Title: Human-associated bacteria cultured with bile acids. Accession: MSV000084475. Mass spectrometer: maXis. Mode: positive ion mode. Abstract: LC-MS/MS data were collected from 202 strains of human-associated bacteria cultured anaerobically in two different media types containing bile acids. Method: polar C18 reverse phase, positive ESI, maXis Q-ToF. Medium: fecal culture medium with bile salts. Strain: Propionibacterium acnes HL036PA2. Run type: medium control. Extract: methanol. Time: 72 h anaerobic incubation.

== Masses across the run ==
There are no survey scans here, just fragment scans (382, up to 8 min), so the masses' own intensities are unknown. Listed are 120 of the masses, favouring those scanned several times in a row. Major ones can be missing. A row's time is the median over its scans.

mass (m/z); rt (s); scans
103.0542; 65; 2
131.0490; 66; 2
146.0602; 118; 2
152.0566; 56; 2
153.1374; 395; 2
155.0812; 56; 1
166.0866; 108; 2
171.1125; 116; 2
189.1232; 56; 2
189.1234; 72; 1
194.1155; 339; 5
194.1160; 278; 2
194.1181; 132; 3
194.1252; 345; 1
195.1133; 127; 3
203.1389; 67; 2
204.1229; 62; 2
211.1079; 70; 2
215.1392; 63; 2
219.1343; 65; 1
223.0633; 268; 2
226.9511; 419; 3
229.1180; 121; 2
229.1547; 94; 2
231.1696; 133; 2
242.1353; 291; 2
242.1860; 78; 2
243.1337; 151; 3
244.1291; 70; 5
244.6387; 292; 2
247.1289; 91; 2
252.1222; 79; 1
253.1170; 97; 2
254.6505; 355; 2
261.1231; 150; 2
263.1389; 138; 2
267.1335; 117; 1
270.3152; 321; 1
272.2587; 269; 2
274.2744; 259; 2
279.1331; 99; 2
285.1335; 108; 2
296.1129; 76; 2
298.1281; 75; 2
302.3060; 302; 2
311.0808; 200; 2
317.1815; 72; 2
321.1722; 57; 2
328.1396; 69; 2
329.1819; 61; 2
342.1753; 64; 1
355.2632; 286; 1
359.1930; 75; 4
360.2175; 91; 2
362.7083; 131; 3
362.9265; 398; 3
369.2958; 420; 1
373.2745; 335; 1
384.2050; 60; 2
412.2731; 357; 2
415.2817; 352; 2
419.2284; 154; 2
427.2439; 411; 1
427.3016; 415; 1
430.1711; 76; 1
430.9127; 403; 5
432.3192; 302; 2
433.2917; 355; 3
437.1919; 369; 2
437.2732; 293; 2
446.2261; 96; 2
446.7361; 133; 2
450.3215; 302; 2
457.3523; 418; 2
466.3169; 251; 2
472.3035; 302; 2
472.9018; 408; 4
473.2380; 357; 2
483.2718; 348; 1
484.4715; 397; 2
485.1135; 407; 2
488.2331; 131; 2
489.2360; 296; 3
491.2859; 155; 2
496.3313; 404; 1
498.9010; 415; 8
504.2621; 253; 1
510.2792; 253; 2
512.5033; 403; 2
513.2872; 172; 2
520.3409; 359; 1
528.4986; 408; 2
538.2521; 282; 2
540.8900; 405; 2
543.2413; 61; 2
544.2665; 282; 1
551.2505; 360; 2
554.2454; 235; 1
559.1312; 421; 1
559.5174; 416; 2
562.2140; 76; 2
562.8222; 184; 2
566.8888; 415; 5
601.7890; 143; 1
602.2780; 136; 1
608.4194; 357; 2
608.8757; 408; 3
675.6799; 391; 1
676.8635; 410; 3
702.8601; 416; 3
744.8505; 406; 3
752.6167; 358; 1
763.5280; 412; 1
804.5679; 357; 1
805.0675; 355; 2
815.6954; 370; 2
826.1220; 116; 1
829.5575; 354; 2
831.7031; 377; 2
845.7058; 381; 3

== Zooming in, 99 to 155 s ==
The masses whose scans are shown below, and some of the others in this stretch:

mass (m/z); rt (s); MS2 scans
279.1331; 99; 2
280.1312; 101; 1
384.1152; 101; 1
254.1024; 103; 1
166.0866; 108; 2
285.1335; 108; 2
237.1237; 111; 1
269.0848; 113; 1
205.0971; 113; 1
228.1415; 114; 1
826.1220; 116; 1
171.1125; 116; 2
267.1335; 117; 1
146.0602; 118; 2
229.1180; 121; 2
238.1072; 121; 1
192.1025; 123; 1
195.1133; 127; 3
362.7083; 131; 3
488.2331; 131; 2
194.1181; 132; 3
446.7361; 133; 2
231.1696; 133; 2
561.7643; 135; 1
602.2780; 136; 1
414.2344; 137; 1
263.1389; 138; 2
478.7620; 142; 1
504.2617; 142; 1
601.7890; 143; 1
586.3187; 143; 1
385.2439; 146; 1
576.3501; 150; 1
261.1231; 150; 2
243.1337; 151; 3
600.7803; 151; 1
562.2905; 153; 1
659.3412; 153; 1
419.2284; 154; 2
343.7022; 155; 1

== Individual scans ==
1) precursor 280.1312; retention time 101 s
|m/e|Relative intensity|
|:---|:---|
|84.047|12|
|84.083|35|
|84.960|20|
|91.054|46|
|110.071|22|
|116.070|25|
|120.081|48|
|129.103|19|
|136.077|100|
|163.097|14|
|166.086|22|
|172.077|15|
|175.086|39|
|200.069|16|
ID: [M+H]+ of C13H17N3O4; a weak lead is asparaginyl-phenylalanine, NC(=O)CC(N)C(=O)NC(Cc1ccccc1)C(=O)O or something close to it. This scan alone may not settle the call.
Possible structures for C13H17N3O4 [M+H]+ (probability):
  asparaginyl-phenylalanine, NC(=O)CC(N)C(=O)NC(Cc1ccccc1)C(=O)O: 0.18
  NC(=O)C(Cc1ccccc1)NC(=O)C(N)CC(=O)O: 0.06
  other: 0.76
Peak formulas, by exact mass:
  91.054 C7H7+ (loss of C6H11N3O4)
  110.071 C5H8N3+ (loss of C8H10O4)
  116.070 C5H10NO2+ (loss of C8H8N2O2)
  120.081 C8H10N+ (loss of C5H8N2O4)
  129.103 C6H13N2O+ (loss of C7H5NO3)
  136.077 C8H10NO+ (loss of C5H8N2O3)
  163.097 C7H15O4+ (loss of C6H3N3)
  166.086 C9H12NO2+ (loss of C4H6N2O2)
  175.086 C10H11N2O+ (loss of C3H7NO3)

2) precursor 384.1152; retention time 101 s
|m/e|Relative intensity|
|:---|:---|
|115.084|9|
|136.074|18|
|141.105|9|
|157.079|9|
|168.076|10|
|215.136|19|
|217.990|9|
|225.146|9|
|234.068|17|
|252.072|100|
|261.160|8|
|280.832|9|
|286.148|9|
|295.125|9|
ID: [M+H]+ of C14H17N5O8; a weak lead is S-N6-succinyladenosine, O=C(O)CC(Nc1ncnc2c1ncn2C1OC(CO)C(O)C1O)C(=O)O or something close to it.
Possible structures for C14H17N5O8 [M+H]+ (probability):
  S-N6-succinyladenosine, O=C(O)CC(Nc1ncnc2c1ncn2C1OC(CO)C(O)C1O)C(=O)O: 0.45
  Nc1nc2c(c(=O)[nH]1)n(CC=CC(=O)O)c(=O)n2C1OC(CO)C(O)C1O: 0.07
  other: 0.48
Peak formulas, by exact mass:
  168.076 C7H10N3O2+

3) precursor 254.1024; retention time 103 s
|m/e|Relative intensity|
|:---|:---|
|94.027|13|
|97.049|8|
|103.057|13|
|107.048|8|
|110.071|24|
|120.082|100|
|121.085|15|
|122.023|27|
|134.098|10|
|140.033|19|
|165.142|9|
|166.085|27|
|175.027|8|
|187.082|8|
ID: Tentative composition C12H16NO5+. This scan alone may not settle the call.

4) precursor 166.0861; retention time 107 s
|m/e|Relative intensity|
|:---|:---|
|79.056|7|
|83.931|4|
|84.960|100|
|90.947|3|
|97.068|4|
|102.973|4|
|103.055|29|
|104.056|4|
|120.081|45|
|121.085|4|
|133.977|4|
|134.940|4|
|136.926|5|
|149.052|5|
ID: Ion formula C9H12NO2+; adduct and structure open. This scan alone may not settle the call. Some main peaks are unassigned, so the spectrum may be mixed.

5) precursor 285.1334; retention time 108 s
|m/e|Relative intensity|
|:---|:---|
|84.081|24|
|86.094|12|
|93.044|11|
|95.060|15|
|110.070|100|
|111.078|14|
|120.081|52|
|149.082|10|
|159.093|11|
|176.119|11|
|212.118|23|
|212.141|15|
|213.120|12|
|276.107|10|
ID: Ion C15H17N4O2+, likely [M+H]+ of C15H16N4O2; structure open. This scan alone may not settle the call.
Possible structures for C15H16N4O2 [M+H]+ (probability):
  CYCLO(-HIS-PHE), O=C1NC(Cc2cnc[nH]2)C(=O)NC1Cc1ccccc1: 0.28
  other: 0.72
Peak formulas, by exact mass:
  84.081 C5H10N+
  93.044 C5H5N2+ (loss of C10H12N2O2)
  95.060 C5H7N2+ (loss of C10H10N2O2)
  110.070 C5H8N3+ (loss of C10H9NO2)
  120.081 C8H10N+ (loss of C7H7N3O2)
  149.082 C7H9N4+ (loss of C8H8O2)
  176.119 C10H14N3+ (loss of C5H3NO2)
  212.118 C13H14N3+ (loss of C2H3NO2)

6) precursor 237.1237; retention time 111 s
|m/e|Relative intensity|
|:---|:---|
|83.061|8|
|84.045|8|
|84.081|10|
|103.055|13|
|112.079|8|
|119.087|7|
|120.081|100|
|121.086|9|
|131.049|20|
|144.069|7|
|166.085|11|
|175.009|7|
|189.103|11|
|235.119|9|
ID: Ion C12H17N2O3+, likely [M+H]+ of C12H16N2O3; structure open. Class: Carboxylic acids and derivatives.
Possible structures for C12H16N2O3 [M+H]+ (probability):
  beta-Ala-Phe, NCCC(=O)NC(Cc1ccccc1)C(=O)O: 0.20
  Ala-phe, CC(N)C(=O)NC(Cc1ccccc1)C(=O)O: 0.09
  other: 0.71
Peak formulas, by exact mass:
  83.061 C4H7N2+ (loss of C8H10O3)
  84.045 C4H6NO+ (loss of C8H11NO2)
  84.081 C5H10N+ (loss of C7H7NO3)
  103.055 C8H7+ (loss of C4H10N2O3)
  120.081 C8H10N+ (loss of C4H7NO3)
  131.049 C9H7O+ (loss of C3H10N2O2)
  189.103 C11H13N2O+ (loss of CH4O2)

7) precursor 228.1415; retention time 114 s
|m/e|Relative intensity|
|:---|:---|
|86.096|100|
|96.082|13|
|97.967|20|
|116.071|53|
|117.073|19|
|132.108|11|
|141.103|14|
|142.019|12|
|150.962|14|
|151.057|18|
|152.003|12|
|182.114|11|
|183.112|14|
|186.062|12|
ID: Tentative composition C12H22NOS+. Some main peaks are unassigned, so the spectrum may be mixed.

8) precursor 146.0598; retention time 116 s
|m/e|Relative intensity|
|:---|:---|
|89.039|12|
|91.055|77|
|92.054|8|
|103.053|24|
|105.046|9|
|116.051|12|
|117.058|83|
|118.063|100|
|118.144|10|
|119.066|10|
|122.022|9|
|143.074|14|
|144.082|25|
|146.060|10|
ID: Ion formula C9H8NO+; adduct and structure open. This scan alone may not settle the call.

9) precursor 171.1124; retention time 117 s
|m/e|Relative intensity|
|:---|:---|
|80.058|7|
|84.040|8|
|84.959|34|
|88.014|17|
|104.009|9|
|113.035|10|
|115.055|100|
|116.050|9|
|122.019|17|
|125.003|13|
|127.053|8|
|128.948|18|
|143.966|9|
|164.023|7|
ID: Tentative composition C8H15N2O2+. Some main peaks are unassigned, so the spectrum may be mixed.

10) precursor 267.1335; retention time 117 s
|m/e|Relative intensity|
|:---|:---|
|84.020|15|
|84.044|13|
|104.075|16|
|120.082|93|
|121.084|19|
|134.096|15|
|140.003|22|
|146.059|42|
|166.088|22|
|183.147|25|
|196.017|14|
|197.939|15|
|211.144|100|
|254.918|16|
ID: Tentative composition C13H19N2O4+.

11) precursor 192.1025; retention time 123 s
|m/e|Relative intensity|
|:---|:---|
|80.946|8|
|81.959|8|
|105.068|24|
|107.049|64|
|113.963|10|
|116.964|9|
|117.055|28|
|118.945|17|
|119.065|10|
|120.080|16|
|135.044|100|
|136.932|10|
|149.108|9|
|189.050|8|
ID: Tentative composition C11H14NO2+. May be an in-source fragment.
Peak formulas, by exact mass:
  107.049 C7H7O+ (loss of C4H7NO)
  120.080 C8H10N+ (loss of C3H4O2)
  135.044 C8H7O2+ (loss of C3H7N)

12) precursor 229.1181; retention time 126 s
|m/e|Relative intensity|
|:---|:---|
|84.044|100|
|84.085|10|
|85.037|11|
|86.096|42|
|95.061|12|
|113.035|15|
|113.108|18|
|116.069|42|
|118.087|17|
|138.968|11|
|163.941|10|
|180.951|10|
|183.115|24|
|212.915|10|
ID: [M+H]+ of C10H16N2O4; a weak lead is Pyroglutamylvaline, CC(C)C(NC(=O)C1CCC(=O)N1)C(=O)O or something close to it.
Possible structures for C10H16N2O4 [M+H]+ (probability):
  Pyroglutamylvaline, CC(C)C(NC(=O)C1CCC(=O)N1)C(=O)O: 0.44
  other: 0.56
Peak formulas, by exact mass:
  84.044 C4H6NO+ (loss of C6H11NO3)
  86.096 C5H12N+ (loss of C5H5NO4)
  95.061 C5H7N2+ (loss of C5H10O4)
  113.035 C4H5N2O2+ (loss of C6H12O2)
  113.108 C6H13N2+ (loss of C4H4O4)
  118.087 C5H12NO2+ (loss of C5H5NO2)

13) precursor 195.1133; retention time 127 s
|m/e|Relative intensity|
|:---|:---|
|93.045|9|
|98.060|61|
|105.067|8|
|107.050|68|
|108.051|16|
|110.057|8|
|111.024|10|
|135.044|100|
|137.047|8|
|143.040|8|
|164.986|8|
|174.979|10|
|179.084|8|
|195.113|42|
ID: Tentative composition C10H15N2O2+.
Peak formulas, by exact mass:
  93.045 C5H5N2+ (loss of C5H10O2)
  98.060 C5H8NO+ (loss of C5H7NO)
  135.044 C8H7O2+ (loss of C2H8N2)
  195.113 precursor

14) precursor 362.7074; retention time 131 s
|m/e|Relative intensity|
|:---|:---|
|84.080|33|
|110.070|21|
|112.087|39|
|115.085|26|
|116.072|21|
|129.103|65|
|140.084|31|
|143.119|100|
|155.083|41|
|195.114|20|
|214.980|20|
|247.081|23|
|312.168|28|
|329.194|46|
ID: Fragments with one fitting formula: 129.103 C6H13N2O+, 112.087 C5H10N3+, 84.080 C5H10N+. Commonly read as 84.080 (lysine or pipecolate immonium), though other structures fit.

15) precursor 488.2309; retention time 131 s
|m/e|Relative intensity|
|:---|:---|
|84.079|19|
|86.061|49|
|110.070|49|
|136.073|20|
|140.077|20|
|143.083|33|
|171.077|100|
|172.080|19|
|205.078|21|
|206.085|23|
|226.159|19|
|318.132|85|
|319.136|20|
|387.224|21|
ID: Tentative composition C24H34N5O4S+. This scan alone may not settle the call.
Possible structures for C24H33N5O4S [M+H]+ (probability):
  Cc1ncsc1-c1ccc(CNC(=O)C2CC(O)CN2C(=O)C(NC(=O)CN)C(C)(C)C)cc1: 0.31
  other: 0.69
Peak formulas, by exact mass:
  86.061 C4H8NO+
  110.070 C5H8N3+
  171.077 C7H11N2O3+
  205.078 C11H13N2S+
  206.085 C8H16NO3S+
  226.159 C16H20N+
  318.132 C21H20NS+

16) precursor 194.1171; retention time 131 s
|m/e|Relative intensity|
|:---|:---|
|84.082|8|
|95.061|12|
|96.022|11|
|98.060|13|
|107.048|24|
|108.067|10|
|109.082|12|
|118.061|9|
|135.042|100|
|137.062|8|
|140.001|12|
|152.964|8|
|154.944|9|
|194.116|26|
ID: Tentative composition C11H16NO2+. Some main peaks are unassigned, so the spectrum may be mixed.

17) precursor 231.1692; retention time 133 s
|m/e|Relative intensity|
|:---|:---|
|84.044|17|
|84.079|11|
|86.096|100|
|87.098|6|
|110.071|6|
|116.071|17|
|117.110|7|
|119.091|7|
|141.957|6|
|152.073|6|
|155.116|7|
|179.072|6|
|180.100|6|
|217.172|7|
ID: Ion C11H23N2O3+, likely [M+H]+ of C11H22N2O3; structure open. This scan alone may not settle the call.
Peak formulas, by exact mass:
  84.044 C4H6NO+ (loss of C7H17NO2)
  86.096 C5H12N+ (loss of C6H11NO3)
  116.071 C5H10NO2+ (loss of C6H13NO)

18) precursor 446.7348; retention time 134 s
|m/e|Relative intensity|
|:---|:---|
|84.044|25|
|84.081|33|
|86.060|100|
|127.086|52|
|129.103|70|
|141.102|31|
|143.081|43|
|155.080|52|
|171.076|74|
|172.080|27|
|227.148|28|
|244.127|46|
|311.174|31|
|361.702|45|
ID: Fragments with one fitting formula: 171.076 C7H11N2O3+, 143.081 C6H11N2O2+, 129.103 C6H13N2O+, 86.060 C4H8NO+, 84.081 C5H10N+, 84.044 C4H6NO+. Commonly read as 84.081 (lysine or pipecolate immonium), 84.044 (glutamate or glutamine fragment), though other structures fit.

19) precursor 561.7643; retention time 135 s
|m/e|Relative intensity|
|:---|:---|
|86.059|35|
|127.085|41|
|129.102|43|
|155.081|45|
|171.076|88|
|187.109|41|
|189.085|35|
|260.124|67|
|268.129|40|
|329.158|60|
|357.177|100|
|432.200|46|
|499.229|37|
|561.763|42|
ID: Fragments with one fitting formula: 171.076 C7H11N2O3+.

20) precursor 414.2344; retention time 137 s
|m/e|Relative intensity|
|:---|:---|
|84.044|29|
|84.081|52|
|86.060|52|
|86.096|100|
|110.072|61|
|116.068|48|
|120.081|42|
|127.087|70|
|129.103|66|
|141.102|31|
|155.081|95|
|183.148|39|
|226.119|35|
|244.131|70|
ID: Ion C18H32N5O6+, likely [M+H]+ of C18H31N5O6; structure open. This scan alone may not settle the call.
Peak formulas, by exact mass:
  84.044 C4H6NO+
  84.081 C5H10N+
  86.060 C4H8NO+
  86.096 C5H12N+
  110.072 C5H8N3+
  120.081 C8H10N+
  127.087 C6H11N2O+
  129.103 C6H13N2O+
  141.102 C7H13N2O+
  155.081 C7H11N2O2+
  226.119 C10H16N3O3+ (loss of C8H16N2O3)

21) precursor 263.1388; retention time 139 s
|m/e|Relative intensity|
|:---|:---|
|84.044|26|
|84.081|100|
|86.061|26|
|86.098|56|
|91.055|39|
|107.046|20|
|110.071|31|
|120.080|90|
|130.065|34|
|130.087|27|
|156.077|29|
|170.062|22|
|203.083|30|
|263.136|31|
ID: Tentative composition C14H19N2O3+.
Peak formulas, by exact mass:
  84.044 C4H6NO+ (loss of C10H13NO2)
  84.081 C5H10N+ (loss of C9H9NO3)
  86.061 C4H8NO+ (loss of C10H11NO2)
  91.055 C7H7+ (loss of C7H12N2O3)
  120.080 C8H10N+ (loss of C6H9NO3)
  130.065 C9H8N+ (loss of C5H11NO3)
  130.087 C6H12NO2+ (loss of C8H7NO)
  203.083 C11H11N2O2+ (loss of C3H8O)
  263.136 precursor

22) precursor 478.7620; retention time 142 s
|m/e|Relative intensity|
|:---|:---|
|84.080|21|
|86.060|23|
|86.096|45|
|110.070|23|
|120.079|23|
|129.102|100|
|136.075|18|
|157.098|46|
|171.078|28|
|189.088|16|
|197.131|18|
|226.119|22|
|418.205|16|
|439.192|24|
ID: Fragments with one fitting formula: 86.096 C5H12N+, 86.060 C4H8NO+, 84.080 C5H10N+. Commonly read as 86.096 (leucine or isoleucine immonium), 84.080 (lysine or pipecolate immonium), though other structures fit.

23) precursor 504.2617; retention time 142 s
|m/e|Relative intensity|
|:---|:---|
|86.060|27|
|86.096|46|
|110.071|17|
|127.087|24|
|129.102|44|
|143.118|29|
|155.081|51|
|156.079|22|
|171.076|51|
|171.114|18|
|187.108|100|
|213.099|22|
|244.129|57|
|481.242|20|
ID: Fragments with one fitting formula: 171.076 C7H11N2O3+, 143.118 C7H15N2O+, 86.096 C5H12N+, 86.060 C4H8NO+. Commonly read as 86.096 (leucine or isoleucine immonium), though other structures fit.

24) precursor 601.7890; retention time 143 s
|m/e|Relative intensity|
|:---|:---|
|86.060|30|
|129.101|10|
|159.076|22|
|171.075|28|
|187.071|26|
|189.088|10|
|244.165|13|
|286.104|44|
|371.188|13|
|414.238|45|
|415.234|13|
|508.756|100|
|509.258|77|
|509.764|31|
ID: Fragments with one fitting formula: 159.076 C6H11N2O3+, 86.060 C4H8NO+.

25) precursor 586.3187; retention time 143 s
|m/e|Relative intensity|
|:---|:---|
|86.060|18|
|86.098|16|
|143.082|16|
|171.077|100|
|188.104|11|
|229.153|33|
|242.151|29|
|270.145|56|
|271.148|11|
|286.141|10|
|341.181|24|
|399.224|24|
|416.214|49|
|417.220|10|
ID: Ion C25H44N7O9+, likely [M+H]+ of C25H43N7O9; structure open.
Peak formulas, by exact mass:
  86.060 C4H8NO+
  143.082 C6H11N2O2+
  171.077 C7H11N2O3+
  188.104 C7H14N3O3+
  399.224 C18H31N4O6+ (loss of C7H13N3O3)
  416.214 C17H30N5O7+ (loss of C8H14N2O2)

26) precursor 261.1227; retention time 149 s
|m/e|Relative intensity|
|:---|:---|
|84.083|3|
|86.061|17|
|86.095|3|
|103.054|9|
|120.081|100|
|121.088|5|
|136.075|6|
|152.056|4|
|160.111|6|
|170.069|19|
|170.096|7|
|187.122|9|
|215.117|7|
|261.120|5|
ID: Likely cyclo(-L-Phe-D-6-Hyp), O=C1C(Cc2ccccc2)N=C(O)C2(O)CCCN12 or a close isomer (C14H16N2O3, [M+H]+). Class: Carboxylic acids and derivatives.
Peak formulas, by exact mass:
  86.061 C4H8NO+ (loss of C10H9NO2)
  103.054 C8H7+ (loss of C6H10N2O3)
  120.081 C8H10N+ (loss of C6H7NO3)
  136.075 C8H10NO+ (loss of C6H7NO2)
  170.069 C7H10N2O3+•
  170.096 C12H12N+ (loss of C2H5NO3)
  187.122 C12H15N2+ (loss of C2H2O3)
  215.117 C13H15N2O+ (loss of CH2O2)
  261.120 precursor

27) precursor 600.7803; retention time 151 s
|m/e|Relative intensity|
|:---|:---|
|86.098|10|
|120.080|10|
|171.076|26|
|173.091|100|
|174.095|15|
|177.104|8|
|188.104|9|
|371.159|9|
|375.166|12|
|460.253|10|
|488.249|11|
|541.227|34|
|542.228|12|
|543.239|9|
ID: Fragments with one fitting formula: 173.091 C7H13N2O3+, 171.076 C7H11N2O3+, 120.080 C8H10N+.

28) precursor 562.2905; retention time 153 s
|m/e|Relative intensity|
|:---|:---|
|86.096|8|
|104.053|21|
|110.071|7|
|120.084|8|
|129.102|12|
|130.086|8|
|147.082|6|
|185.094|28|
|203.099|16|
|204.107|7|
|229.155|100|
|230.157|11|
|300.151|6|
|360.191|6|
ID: Ion C24H44N5O8S+, likely [M+H]+ of C24H43N5O8S; structure open. This scan alone may not settle the call.
Peak formulas, by exact mass:
  86.096 C5H12N+
  104.053 C4H10NS+
  110.071 C5H8N3+
  120.084 C5H14NS+
  129.102 C6H13N2O+
  130.086 C6H12NO2+
  229.155 C11H21N2O3+
  360.191 C11H30N5O6S+

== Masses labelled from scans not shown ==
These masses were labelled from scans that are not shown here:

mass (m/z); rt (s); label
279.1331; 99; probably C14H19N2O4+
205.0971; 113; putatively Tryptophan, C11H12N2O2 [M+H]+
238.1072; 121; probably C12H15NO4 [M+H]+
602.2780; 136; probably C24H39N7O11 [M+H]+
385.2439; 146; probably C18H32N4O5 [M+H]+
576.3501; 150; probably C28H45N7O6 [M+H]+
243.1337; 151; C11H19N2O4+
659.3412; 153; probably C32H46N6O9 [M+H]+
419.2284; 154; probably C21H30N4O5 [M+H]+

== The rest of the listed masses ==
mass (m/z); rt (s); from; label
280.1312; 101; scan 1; tentatively asparaginyl-phenylalanine or an isomer, C13H17N3O4 [M+H]+
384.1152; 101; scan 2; tentatively S-N6-succinyladenosine or an isomer, C14H17N5O8 [M+H]+
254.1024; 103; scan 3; tentatively C12H16NO5+
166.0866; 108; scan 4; probably C9H12NO2+ (the spectrum may be mixed)
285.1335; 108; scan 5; probably C15H16N4O2 [M+H]+
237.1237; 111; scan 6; probably C12H16N2O3 [M+H]+
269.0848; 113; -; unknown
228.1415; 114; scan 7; tentatively C12H22NOS+ (the spectrum may be mixed)
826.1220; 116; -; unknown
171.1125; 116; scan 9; tentatively C8H15N2O2+ (the spectrum may be mixed)
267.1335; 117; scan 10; tentatively C13H19N2O4+
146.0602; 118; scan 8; probably C9H8NO+
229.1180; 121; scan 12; tentatively Pyroglutamylvaline or an isomer, C10H16N2O4 [M+H]+
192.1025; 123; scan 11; tentatively C11H14NO2+
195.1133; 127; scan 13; tentatively C10H15N2O2+
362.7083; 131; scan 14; unknown
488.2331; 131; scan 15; tentatively C24H34N5O4S+
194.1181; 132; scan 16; tentatively C11H16NO2+ (the spectrum may be mixed)
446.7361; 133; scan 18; unknown
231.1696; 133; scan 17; probably C11H22N2O3 [M+H]+
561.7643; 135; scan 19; unknown
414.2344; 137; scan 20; probably C18H31N5O6 [M+H]+
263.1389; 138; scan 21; tentatively C14H19N2O3+
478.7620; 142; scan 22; unknown
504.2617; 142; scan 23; unknown
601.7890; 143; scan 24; unknown
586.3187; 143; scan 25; probably C25H43N7O9 [M+H]+
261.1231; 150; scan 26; likely cyclo(-L-Phe-D-6-Hyp) or an isomer, C14H16N2O3 [M+H]+
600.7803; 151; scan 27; unknown
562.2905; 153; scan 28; probably C24H43N5O8S [M+H]+
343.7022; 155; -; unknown